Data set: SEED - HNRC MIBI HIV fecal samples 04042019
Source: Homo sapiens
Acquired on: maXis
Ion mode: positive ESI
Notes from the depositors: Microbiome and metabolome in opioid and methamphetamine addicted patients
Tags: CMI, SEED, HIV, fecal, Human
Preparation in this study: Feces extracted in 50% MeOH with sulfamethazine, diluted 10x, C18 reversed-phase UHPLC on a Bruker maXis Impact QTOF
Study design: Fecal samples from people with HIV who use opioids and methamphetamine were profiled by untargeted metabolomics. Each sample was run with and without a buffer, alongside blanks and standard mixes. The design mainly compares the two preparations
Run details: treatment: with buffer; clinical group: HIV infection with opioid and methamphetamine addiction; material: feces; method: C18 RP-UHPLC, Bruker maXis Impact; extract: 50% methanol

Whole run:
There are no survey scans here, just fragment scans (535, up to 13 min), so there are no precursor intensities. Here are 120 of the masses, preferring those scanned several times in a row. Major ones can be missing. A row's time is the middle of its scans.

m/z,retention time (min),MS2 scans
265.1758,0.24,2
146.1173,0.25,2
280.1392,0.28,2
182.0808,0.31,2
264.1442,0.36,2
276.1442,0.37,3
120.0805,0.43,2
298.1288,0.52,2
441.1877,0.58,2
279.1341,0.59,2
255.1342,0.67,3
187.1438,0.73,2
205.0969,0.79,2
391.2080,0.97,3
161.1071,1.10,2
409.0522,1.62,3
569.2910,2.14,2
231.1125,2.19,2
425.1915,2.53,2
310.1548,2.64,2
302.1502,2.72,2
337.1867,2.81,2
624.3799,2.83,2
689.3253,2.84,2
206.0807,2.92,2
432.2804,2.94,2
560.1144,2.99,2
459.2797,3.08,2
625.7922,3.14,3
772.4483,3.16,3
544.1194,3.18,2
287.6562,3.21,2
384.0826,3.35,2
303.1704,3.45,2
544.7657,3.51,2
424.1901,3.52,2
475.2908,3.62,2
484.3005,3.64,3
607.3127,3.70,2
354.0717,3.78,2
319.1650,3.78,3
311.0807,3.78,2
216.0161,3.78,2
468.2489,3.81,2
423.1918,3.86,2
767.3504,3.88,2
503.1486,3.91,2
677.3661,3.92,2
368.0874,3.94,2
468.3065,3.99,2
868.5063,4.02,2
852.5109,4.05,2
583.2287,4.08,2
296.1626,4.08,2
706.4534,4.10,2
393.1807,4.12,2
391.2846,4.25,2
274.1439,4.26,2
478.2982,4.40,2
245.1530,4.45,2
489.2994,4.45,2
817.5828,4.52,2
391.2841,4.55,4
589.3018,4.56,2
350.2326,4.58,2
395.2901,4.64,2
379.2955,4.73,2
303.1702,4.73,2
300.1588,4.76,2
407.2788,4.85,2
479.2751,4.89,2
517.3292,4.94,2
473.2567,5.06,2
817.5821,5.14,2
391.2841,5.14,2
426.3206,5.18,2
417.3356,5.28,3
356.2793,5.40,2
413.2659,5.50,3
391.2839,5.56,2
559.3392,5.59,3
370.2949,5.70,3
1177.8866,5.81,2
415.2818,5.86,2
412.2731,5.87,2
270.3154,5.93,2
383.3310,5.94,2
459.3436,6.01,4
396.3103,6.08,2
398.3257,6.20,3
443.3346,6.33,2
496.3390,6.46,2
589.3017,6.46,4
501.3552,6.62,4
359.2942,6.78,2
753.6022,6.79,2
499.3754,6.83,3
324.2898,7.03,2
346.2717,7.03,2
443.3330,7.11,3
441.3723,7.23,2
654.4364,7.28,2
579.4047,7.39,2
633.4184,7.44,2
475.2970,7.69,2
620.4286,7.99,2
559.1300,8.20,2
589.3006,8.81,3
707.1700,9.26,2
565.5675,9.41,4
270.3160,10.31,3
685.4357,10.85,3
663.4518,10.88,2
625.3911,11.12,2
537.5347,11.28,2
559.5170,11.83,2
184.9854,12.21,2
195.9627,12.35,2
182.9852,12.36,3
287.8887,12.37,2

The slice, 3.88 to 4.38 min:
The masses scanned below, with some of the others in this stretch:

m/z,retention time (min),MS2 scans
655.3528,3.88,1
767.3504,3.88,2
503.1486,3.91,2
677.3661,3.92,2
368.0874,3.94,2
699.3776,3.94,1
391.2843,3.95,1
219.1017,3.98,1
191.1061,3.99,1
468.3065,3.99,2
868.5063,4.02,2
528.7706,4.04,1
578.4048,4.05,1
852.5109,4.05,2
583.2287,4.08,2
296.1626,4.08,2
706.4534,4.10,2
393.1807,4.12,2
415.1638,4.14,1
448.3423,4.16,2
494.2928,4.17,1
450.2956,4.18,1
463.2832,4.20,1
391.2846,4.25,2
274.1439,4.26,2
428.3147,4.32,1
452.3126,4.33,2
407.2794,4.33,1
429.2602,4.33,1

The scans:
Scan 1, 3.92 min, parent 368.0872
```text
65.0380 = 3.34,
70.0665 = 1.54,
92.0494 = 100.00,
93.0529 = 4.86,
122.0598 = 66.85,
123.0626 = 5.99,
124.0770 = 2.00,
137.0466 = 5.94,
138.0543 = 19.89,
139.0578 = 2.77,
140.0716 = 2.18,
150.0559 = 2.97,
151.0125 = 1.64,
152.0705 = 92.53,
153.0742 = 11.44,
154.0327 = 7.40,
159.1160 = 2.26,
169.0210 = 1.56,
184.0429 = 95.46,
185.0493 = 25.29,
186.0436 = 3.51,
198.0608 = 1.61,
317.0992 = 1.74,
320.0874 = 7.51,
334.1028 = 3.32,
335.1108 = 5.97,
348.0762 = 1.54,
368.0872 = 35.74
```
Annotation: Pantoprazole sulfide, C16H15F2N3O3S, [M+H]+, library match (level 2). SMILES COc1ccnc(CSc2nc3cc(OC(F)F)ccc3[nH]2)c1OC.
Peak assignments:
- m/z 368.0872 C16H16F2N3O3S+ (precursor)
- m/z 185.0493 C8H11NO2S+•
- m/z 154.0327 C4H9FNO2S+
- m/z 138.0543 C7H8NO2+
- m/z 122.0598 C7H8NO+
- m/z 92.0494 C6H6N+
- m/z 65.0380 C5H5+

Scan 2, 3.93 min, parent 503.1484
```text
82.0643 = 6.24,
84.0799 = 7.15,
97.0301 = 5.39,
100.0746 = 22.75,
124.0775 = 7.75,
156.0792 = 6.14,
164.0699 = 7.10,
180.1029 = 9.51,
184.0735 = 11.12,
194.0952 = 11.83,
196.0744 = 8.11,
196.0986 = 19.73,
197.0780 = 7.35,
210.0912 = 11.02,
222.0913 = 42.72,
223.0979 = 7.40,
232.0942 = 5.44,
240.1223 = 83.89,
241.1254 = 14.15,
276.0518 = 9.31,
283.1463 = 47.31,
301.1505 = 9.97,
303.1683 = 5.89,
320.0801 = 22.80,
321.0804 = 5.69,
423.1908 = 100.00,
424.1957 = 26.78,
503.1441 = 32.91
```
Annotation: [M+H]+ of C24H26N2O8S; a weak lead is COc1cc(OS(=O)(=O)O)ccc1OCCNCC(O)COc1cccc2[nH]c3ccccc3c12 or something close to it.
Structure candidates for C24H26N2O8S [M+H]+, most likely first:
- 31% COc1cc(OS(=O)(=O)O)ccc1OCCNCC(O)COc1cccc2[nH]c3ccccc3c12
- 19% COc1ccc(OS(=O)(=O)O)cc1OCCNCC(O)COc1cccc2[nH]c3ccccc3c12
- 50% other
Peak assignments:
- m/z 503.1441 C24H27N2O8S+ (precursor)
- m/z 423.1908 C24H27N2O5+ loss of SO3
- m/z 320.0801 C12H18NO7S+
- m/z 303.1683 C17H23N2O3+
- m/z 240.1223 C12H18NO4+
- m/z 222.0913 C15H12NO+
- m/z 210.0912 C14H12NO+
- m/z 196.0986 C13H12N2+•
- m/z 196.0744 C13H10NO+
- m/z 194.0952 C14H12N+
- m/z 164.0699 C9H10NO2+
- m/z 100.0746 C5H10NO+
- m/z 84.0799 C5H10N+
- m/z 82.0643 C5H8N+

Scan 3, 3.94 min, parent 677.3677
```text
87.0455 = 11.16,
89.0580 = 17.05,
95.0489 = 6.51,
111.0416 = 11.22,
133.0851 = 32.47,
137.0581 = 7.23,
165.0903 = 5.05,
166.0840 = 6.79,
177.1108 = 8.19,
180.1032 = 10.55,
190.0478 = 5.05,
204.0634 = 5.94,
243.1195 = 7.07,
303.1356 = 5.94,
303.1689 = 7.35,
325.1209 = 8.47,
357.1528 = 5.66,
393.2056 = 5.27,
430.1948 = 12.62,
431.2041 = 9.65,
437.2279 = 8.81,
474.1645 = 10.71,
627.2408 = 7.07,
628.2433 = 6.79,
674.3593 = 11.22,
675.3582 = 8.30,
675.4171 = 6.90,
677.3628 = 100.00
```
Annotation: Low-mass fragments fit 95.0489 C6H7O+.

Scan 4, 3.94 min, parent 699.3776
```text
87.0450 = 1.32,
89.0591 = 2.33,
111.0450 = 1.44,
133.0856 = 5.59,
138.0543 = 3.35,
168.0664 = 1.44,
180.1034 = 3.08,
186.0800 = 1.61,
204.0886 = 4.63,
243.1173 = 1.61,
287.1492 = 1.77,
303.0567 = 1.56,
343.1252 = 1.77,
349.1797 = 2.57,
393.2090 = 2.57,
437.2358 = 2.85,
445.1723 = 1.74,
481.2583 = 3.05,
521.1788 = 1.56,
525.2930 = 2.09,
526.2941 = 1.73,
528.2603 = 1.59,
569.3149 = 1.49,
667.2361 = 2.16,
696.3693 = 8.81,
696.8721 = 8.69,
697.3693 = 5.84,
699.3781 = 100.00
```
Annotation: Low-mass fragments fit 138.0543 C7H8NO2+, 133.0856 C6H13O3+, 89.0591 C4H9O2+.

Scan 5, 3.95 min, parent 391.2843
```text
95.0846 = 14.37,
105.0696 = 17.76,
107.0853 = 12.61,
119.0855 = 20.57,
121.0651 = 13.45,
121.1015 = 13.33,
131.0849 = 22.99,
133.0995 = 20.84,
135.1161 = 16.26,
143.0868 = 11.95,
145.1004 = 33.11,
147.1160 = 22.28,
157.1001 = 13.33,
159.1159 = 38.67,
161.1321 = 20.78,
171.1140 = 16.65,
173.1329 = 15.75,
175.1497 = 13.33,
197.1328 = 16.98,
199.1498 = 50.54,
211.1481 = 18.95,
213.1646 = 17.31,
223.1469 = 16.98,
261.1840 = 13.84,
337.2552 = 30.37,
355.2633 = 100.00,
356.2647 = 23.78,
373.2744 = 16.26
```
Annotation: Ion C24H39O4+, likely [M+H]+ of C24H38O4; structure open. Likely class: Steroids and steroid derivatives.
Structure candidates, most likely first:
- 16% CC(CCC(=O)O)C1CCC2C3CC(=O)C4CC(O)CCC4(C)C3CCC12C as [M+H]+
- 6% 3beta,7beta-Dihydroxychol-5-en-24-oic Acid, CC(CCC(=O)O)C1CCC2C3C(O)C=C4CC(O)CCC4(C)C3CCC12C as [M+H]+
- 4% Muricholic acid, CC(CCC(=O)O)C1CCC2C3C(O)C(O)C4CC(O)CCC4(C)C3CCC12C as [M+H-H2O]+
- 4% 12alpha-hydroxy-3-oxo-5beta-cholan-24-oate, CC(CCC(=O)O)C1CCC2C3CCC4CC(=O)CCC4(C)C3CC(O)C12C as [M+H]+
- 70% other
Peak assignments:
- m/z 355.2633 C24H35O2+ loss of 2 H2O
- m/z 261.1840 C17H25O2+
- m/z 211.1481 C16H19+
- m/z 197.1328 C15H17+
- m/z 173.1329 C13H17+
- m/z 161.1321 C12H17+
- m/z 159.1159 C12H15+
- m/z 157.1001 C12H13+
- m/z 147.1160 C11H15+
- m/z 145.1004 C11H13+
- m/z 135.1161 C10H15+
- m/z 131.0849 C10H11+
- m/z 121.1015 C9H13+
- m/z 121.0651 C8H9O+
- m/z 119.0855 C9H11+
- m/z 107.0853 C8H11+
- m/z 105.0696 C8H9+
- m/z 95.0846 C7H11+

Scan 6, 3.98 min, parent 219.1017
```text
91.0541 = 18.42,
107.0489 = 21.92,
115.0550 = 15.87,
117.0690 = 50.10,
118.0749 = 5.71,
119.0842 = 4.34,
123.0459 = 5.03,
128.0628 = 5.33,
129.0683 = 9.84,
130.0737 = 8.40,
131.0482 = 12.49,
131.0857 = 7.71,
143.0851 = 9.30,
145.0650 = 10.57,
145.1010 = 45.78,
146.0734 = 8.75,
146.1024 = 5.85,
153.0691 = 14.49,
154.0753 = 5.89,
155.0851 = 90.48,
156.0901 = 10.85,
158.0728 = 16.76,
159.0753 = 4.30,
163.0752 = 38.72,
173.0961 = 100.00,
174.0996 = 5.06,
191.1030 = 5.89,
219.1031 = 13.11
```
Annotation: Ion C13H15O3+, likely [M+H]+ of C13H14O3; structure open.
Structure candidates for C13H14O3 [M+H]+, most likely first:
- 13% 2-(2-methyl-3-oxo-1,2-dihydroinden-5-yl)propanoic acid, CC1Cc2ccc(C(C)C(=O)O)cc2C1=O
- 87% other
Peak assignments:
- m/z 219.1031 C13H15O3+ (precursor)
- m/z 173.0961 C12H13O+ loss of CH2O2
- m/z 163.0752 C10H11O2+ loss of C3H4O
- m/z 158.0728 C11H10O+•
- m/z 155.0851 C12H11+ loss of CH2O2 + H2O
- m/z 153.0691 C12H9+
- m/z 145.1010 C11H13+ loss of C2H2O3
- m/z 145.0650 C10H9O+ loss of C3H6O2
- m/z 143.0851 C11H11+ loss of C2H4O3
- m/z 131.0857 C10H11+ loss of C3H4O3
- m/z 131.0482 C9H7O+ loss of C4H8O2
- m/z 119.0842 C9H11+
- m/z 117.0690 C9H9+
- m/z 107.0489 C7H7O+
- m/z 91.0541 C7H7+

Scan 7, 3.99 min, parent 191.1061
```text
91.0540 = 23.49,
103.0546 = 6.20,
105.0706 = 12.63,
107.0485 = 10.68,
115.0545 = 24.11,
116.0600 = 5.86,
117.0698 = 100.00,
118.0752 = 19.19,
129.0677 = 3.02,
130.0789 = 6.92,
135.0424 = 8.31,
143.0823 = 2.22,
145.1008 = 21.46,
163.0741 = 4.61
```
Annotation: Ion formula C12H15O2+; adduct and structure open.
Peak assignments:
- m/z 163.0741 C10H11O2+ loss of C2H4
- m/z 145.1008 C11H13+ loss of CH2O2
- m/z 117.0698 C9H9+ loss of C3H6O2
- m/z 115.0545 C9H7+ loss of C3H8O2
- m/z 107.0485 C7H7O+ loss of C5H8O
- m/z 103.0546 C8H7+ loss of C4H8O2
- m/z 91.0540 C7H7+

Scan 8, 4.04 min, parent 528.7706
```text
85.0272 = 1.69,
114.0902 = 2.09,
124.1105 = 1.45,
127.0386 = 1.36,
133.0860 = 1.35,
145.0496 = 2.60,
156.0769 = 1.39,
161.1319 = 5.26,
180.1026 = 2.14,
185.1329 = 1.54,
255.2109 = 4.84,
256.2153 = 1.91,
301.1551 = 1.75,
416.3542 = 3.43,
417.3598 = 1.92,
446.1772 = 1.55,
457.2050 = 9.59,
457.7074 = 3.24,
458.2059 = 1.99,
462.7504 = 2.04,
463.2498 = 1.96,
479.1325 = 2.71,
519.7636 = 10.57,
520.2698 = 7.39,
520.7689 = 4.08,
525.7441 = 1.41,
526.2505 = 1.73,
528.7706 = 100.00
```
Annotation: Low-mass fragments fit 161.1319 C12H17+, 133.0860 C6H13O3+, 127.0386 C6H7O3+.

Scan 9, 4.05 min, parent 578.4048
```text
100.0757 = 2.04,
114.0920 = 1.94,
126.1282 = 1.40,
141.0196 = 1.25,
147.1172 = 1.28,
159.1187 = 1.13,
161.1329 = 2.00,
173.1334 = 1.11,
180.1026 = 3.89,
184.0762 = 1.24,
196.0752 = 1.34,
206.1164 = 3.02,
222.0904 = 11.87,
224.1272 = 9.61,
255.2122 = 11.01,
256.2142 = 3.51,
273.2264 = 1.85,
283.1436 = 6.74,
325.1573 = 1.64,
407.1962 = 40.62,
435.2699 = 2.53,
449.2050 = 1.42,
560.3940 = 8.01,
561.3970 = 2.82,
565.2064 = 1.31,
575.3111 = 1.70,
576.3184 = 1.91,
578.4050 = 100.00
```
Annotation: Tentative composition C33H56NO7+.

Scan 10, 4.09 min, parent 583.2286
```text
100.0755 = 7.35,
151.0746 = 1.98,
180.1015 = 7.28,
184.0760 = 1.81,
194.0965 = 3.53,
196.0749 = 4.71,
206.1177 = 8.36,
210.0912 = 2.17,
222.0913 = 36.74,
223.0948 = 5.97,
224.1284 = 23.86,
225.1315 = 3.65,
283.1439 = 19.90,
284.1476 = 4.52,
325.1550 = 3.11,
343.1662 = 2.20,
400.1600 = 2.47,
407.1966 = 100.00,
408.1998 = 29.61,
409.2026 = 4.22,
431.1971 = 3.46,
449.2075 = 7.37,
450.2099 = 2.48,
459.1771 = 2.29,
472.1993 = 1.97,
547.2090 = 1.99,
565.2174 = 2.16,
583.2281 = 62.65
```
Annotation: Ion C30H35N2O10+, likely [M+H]+ of C30H34N2O10; structure open.
Peak assignments:
- m/z 583.2281 C30H35N2O10+ (precursor)
- m/z 449.2075 C26H29N2O5+
- m/z 407.1966 C24H27N2O4+
- m/z 283.1439 C17H19N2O2+
- m/z 224.1284 C12H18NO3+
- m/z 222.0913 C15H12NO+
- m/z 206.1177 C12H16NO2+
- m/z 196.0749 C13H10NO+
- m/z 180.1015 C10H14NO2+
- m/z 100.0755 C5H10NO+

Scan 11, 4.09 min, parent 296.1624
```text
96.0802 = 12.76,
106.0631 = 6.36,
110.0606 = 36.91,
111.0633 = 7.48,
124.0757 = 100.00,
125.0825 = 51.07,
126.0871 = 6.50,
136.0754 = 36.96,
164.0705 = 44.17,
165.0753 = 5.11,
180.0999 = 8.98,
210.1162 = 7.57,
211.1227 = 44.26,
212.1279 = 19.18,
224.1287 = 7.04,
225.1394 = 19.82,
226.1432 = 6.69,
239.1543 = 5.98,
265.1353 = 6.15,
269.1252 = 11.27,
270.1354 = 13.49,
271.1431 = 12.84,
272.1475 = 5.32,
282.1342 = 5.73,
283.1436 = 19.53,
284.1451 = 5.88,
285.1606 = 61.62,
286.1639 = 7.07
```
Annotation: Low-mass fragments fit 136.0754 C8H10NO+, 124.0757 C7H10NO+, 96.0802 C6H10N+.

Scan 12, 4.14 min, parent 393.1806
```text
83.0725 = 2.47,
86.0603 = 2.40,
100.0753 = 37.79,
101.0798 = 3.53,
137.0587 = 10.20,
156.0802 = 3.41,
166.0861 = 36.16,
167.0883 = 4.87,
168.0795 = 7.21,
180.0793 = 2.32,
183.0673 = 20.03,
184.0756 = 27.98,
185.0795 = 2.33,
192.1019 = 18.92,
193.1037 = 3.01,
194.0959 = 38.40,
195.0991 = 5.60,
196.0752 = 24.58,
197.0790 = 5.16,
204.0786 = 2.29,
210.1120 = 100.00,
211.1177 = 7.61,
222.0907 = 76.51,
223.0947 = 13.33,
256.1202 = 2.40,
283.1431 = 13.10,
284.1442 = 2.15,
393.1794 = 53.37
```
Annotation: Tentatively Oc1ccccc1OCCNCC(O)COc1cccc2[nH]c3ccccc3c12 (C23H24N2O4, [M+H]+). Likely class: Indoles and derivatives.
Structure candidates for C23H24N2O4 [M+H]+, most likely first:
- 70% Oc1ccccc1OCCNCC(O)COc1cccc2[nH]c3ccccc3c12
- 30% other
Peak assignments:
- m/z 393.1794 C23H25N2O4+ (precursor)
- m/z 283.1431 C17H19N2O2+
- m/z 222.0907 C15H12NO+
- m/z 210.1120 C11H16NO3+
- m/z 196.0752 C13H10NO+
- m/z 194.0959 C14H12N+
- m/z 192.1019 C11H14NO2+
- m/z 184.0756 C12H10NO+
- m/z 183.0673 C12H9NO+•
- m/z 168.0795 C12H10N+
- m/z 166.0861 C9H12NO2+
- m/z 137.0587 C8H9O2+
- m/z 100.0753 C5H10NO+

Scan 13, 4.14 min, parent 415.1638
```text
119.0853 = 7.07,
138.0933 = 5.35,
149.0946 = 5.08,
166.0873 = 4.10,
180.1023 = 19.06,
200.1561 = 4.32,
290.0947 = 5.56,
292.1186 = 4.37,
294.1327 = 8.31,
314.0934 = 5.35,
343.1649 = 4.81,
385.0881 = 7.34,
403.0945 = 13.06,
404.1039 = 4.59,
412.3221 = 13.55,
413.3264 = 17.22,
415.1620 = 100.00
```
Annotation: Elutes with scan 12, and together they fit one molecule, C23H24N2O4, as [M+H]+ there and [M+Na]+ here. That would make the ion C23H24N2NaO4+.

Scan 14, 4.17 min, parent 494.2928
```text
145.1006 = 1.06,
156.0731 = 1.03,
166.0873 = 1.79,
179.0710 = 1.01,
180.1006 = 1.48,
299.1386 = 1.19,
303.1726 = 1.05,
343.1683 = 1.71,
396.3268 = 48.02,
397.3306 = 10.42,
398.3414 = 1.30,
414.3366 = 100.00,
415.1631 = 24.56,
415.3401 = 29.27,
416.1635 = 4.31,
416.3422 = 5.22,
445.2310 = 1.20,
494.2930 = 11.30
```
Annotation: Ion C27H44NO5S+, likely [M+H]+ of C27H43NO5S; structure open.

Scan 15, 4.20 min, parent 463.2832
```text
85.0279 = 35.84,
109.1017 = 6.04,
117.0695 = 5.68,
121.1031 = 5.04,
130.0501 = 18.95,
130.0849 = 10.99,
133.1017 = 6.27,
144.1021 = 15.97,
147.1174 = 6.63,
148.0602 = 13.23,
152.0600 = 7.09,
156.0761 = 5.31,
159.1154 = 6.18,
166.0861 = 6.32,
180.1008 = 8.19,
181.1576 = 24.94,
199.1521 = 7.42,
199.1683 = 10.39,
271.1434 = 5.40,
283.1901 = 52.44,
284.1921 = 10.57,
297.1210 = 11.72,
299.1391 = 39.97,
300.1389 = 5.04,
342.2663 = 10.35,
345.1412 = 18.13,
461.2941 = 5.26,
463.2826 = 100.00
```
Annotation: Low-mass fragments fit 166.0861 C9H12NO2+, 156.0761 C6H10N3O2+, 148.0602 C5H10NO4+, 144.1021 C7H14NO2+, 130.0501 C5H8NO3+, 117.0695 C9H9+, 85.0279 C4H5O2+.

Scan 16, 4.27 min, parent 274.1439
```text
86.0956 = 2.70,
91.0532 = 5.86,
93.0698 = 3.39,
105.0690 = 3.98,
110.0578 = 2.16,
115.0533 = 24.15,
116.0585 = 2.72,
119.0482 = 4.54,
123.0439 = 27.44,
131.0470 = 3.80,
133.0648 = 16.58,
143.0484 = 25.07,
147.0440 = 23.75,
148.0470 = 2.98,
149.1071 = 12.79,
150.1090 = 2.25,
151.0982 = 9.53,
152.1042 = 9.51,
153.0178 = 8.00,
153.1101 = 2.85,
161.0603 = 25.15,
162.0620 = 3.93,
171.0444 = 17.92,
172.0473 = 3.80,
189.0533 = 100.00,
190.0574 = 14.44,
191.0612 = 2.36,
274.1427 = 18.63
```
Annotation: Ion formula C16H20NO3+; adduct and structure open.
Peak assignments:
- m/z 274.1427 C16H20NO3+ (precursor)
- m/z 189.0533 C11H9O3+ loss of C5H11N
- m/z 171.0444 C11H7O2+
- m/z 161.0603 C10H9O2+
- m/z 147.0440 C9H7O2+
- m/z 143.0484 C10H7O+
- m/z 133.0648 C9H9O+
- m/z 123.0439 C7H7O2+
- m/z 119.0482 C8H7O+
- m/z 115.0533 C9H7+
- m/z 91.0532 C7H7+

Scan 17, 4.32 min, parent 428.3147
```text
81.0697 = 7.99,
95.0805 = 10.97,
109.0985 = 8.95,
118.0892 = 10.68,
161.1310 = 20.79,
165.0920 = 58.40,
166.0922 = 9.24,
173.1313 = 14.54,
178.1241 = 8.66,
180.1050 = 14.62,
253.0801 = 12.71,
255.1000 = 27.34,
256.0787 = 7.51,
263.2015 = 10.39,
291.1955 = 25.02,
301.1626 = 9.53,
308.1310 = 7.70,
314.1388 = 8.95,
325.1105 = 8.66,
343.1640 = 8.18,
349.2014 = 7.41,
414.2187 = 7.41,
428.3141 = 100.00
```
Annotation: Low-mass fragments fit 173.1313 C13H17+, 81.0697 C6H9+.

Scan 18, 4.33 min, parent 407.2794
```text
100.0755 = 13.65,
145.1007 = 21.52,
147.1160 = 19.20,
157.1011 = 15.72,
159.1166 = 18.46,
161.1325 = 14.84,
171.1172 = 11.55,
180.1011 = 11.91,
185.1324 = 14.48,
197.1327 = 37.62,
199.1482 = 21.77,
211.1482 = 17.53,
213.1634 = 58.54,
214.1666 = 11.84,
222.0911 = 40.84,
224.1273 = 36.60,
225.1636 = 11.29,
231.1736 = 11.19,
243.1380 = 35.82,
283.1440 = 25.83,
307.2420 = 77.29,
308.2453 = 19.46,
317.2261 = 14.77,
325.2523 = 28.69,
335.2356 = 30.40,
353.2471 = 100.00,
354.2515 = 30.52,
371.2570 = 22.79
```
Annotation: Likely 3-alpha-7-beta-12-keto, CC(CCC(=O)O)C1CCC2C3C(O)CC4CC(O)CCC4(C)C3CC(=O)C12C (C24H38O5, [M+H]+). Likely class: Steroids and steroid derivatives.
Structure candidates for C24H38O5 [M+H]+, most likely first:
- 78% 3-alpha-7-beta-12-keto, CC(CCC(=O)O)C1CCC2C3C(O)CC4CC(O)CCC4(C)C3CC(=O)C12C
- 3% CC(CCC(=O)O)C1CC(=O)C2C3CCC4CC(O)CCC4(C)C3CC(O)C12C
- 19% other
Peak assignments:
- m/z 371.2570 C24H35O3+ loss of 2 H2O
- m/z 353.2471 C24H33O2+ loss of 3 H2O
- m/z 335.2356 C24H31O+
- m/z 325.2523 C23H33O+
- m/z 317.2261 C24H29+
- m/z 307.2420 C23H31+
- m/z 231.1736 C16H23O+
- m/z 213.1634 C16H21+
- m/z 211.1482 C16H19+
- m/z 199.1482 C15H19+
- m/z 197.1327 C15H17+
- m/z 185.1324 C14H17+
- m/z 171.1172 C13H15+
- m/z 161.1325 C12H17+
- m/z 159.1166 C12H15+
- m/z 157.1011 C12H13+
- m/z 147.1160 C11H15+
- m/z 145.1007 C11H13+

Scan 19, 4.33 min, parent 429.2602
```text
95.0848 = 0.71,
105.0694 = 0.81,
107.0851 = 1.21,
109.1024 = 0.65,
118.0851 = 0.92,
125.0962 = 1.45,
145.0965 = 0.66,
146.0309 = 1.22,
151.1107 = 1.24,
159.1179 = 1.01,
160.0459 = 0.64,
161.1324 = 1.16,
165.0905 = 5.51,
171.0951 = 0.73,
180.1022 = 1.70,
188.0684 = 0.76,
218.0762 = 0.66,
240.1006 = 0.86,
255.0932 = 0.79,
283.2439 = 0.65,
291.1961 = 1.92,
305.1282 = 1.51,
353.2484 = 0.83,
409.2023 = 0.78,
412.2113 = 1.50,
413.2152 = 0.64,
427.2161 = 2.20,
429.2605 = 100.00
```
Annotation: Comes out with scan 18, and the two masses fit one molecule, C24H38O5, as [M+H]+ there and [M+Na]+ here. So this ion is probably C24H38NaO5+.

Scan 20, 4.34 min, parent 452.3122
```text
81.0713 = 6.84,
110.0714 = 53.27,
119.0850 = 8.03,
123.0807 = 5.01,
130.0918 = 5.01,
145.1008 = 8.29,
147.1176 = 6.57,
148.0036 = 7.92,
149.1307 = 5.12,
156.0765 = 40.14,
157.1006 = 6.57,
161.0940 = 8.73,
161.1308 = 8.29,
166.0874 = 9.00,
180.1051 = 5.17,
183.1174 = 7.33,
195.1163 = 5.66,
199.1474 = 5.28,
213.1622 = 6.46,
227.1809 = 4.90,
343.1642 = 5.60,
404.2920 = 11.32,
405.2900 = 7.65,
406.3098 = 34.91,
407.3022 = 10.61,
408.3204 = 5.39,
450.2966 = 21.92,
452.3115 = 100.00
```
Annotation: Ion C24H42N3O5+, likely [M+H]+ of C24H41N3O5; structure open.
Structure candidates for C24H41N3O5 [M+H]+, most likely first:
- 13% O=C(O)CCCCCCCCCCCCCCCCC(=O)NC(Cc1cnc[nH]1)C(=O)O (in silico)
- 87% other
Peak assignments:
- m/z 452.3115 C24H42N3O5+ (precursor)
- m/z 408.3204 C23H42N3O3+ loss of CO2
- m/z 213.1622 C16H21+
- m/z 199.1474 C15H19+
- m/z 195.1163 C15H15+
- m/z 161.0940 C9H11N3+•
- m/z 157.1006 C12H13+
- m/z 156.0765 C6H10N3O2+
- m/z 145.1008 C11H13+
- m/z 123.0807 C8H11O+
- m/z 119.0850 C9H11+
- m/z 110.0714 C5H8N3+

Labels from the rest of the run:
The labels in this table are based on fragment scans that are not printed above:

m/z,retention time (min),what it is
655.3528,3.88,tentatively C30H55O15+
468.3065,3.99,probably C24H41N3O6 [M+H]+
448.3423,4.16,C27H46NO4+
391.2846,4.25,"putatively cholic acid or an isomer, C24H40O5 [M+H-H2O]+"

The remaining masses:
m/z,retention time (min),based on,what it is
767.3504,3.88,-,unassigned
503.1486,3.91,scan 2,"tentatively COc1cc(OS(=O)(=O)O)ccc1OCCNCC(O)COc1cccc2[nH]c3ccccc3c12 or an isomer, C24H26N2O8S [M+H]+"
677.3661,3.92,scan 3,unassigned
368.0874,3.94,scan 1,"putatively Pantoprazole sulfide, C16H15F2N3O3S [M+H]+"
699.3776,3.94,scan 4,unassigned
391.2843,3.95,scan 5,probably C24H38O4 [M+H]+
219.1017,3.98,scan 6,probably C13H14O3 [M+H]+
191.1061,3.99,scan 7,C12H15O2+
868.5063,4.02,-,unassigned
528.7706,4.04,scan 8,unassigned
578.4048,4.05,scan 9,tentatively C33H56NO7+
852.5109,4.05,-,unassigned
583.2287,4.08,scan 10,probably C30H34N2O10 [M+H]+
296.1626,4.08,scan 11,unassigned
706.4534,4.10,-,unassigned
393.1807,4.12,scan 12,"tentatively Oc1ccccc1OCCNCC(O)COc1cccc2[nH]c3ccccc3c12, C23H24N2O4 [M+H]+"
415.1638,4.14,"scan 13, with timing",probably [M+Na]+ of the molecule that gives 393.1807 (tentatively Oc1ccccc1OCCNCC(O)COc1cccc2[nH]c3ccccc3c12)
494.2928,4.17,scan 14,probably C27H43NO5S [M+H]+
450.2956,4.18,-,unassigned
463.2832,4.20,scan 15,unassigned
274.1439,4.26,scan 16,C16H20NO3+
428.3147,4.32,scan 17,unassigned
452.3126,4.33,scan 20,probably C24H41N3O5 [M+H]+
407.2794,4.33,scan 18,"likely 3-alpha-7-beta-12-keto, C24H38O5 [M+H]+"
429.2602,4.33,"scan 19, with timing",probably [M+Na]+ of the molecule that gives 407.2794 (likely 3-alpha-7-beta-12-keto)

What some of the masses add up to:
- At 4.12 min, 2 masses probably come from one molecule, tentatively Oc1ccccc1OCCNCC(O)COc1cccc2[nH]c3ccccc3c12 (C23H24N2O4): 393.1807 [M+H]+ and 415.1638 [M+Na]+.
- At 4.33 min, 2 masses probably come from one molecule, likely 3-alpha-7-beta-12-keto (C24H38O5): 407.2794 [M+H]+ and 429.2602 [M+Na]+.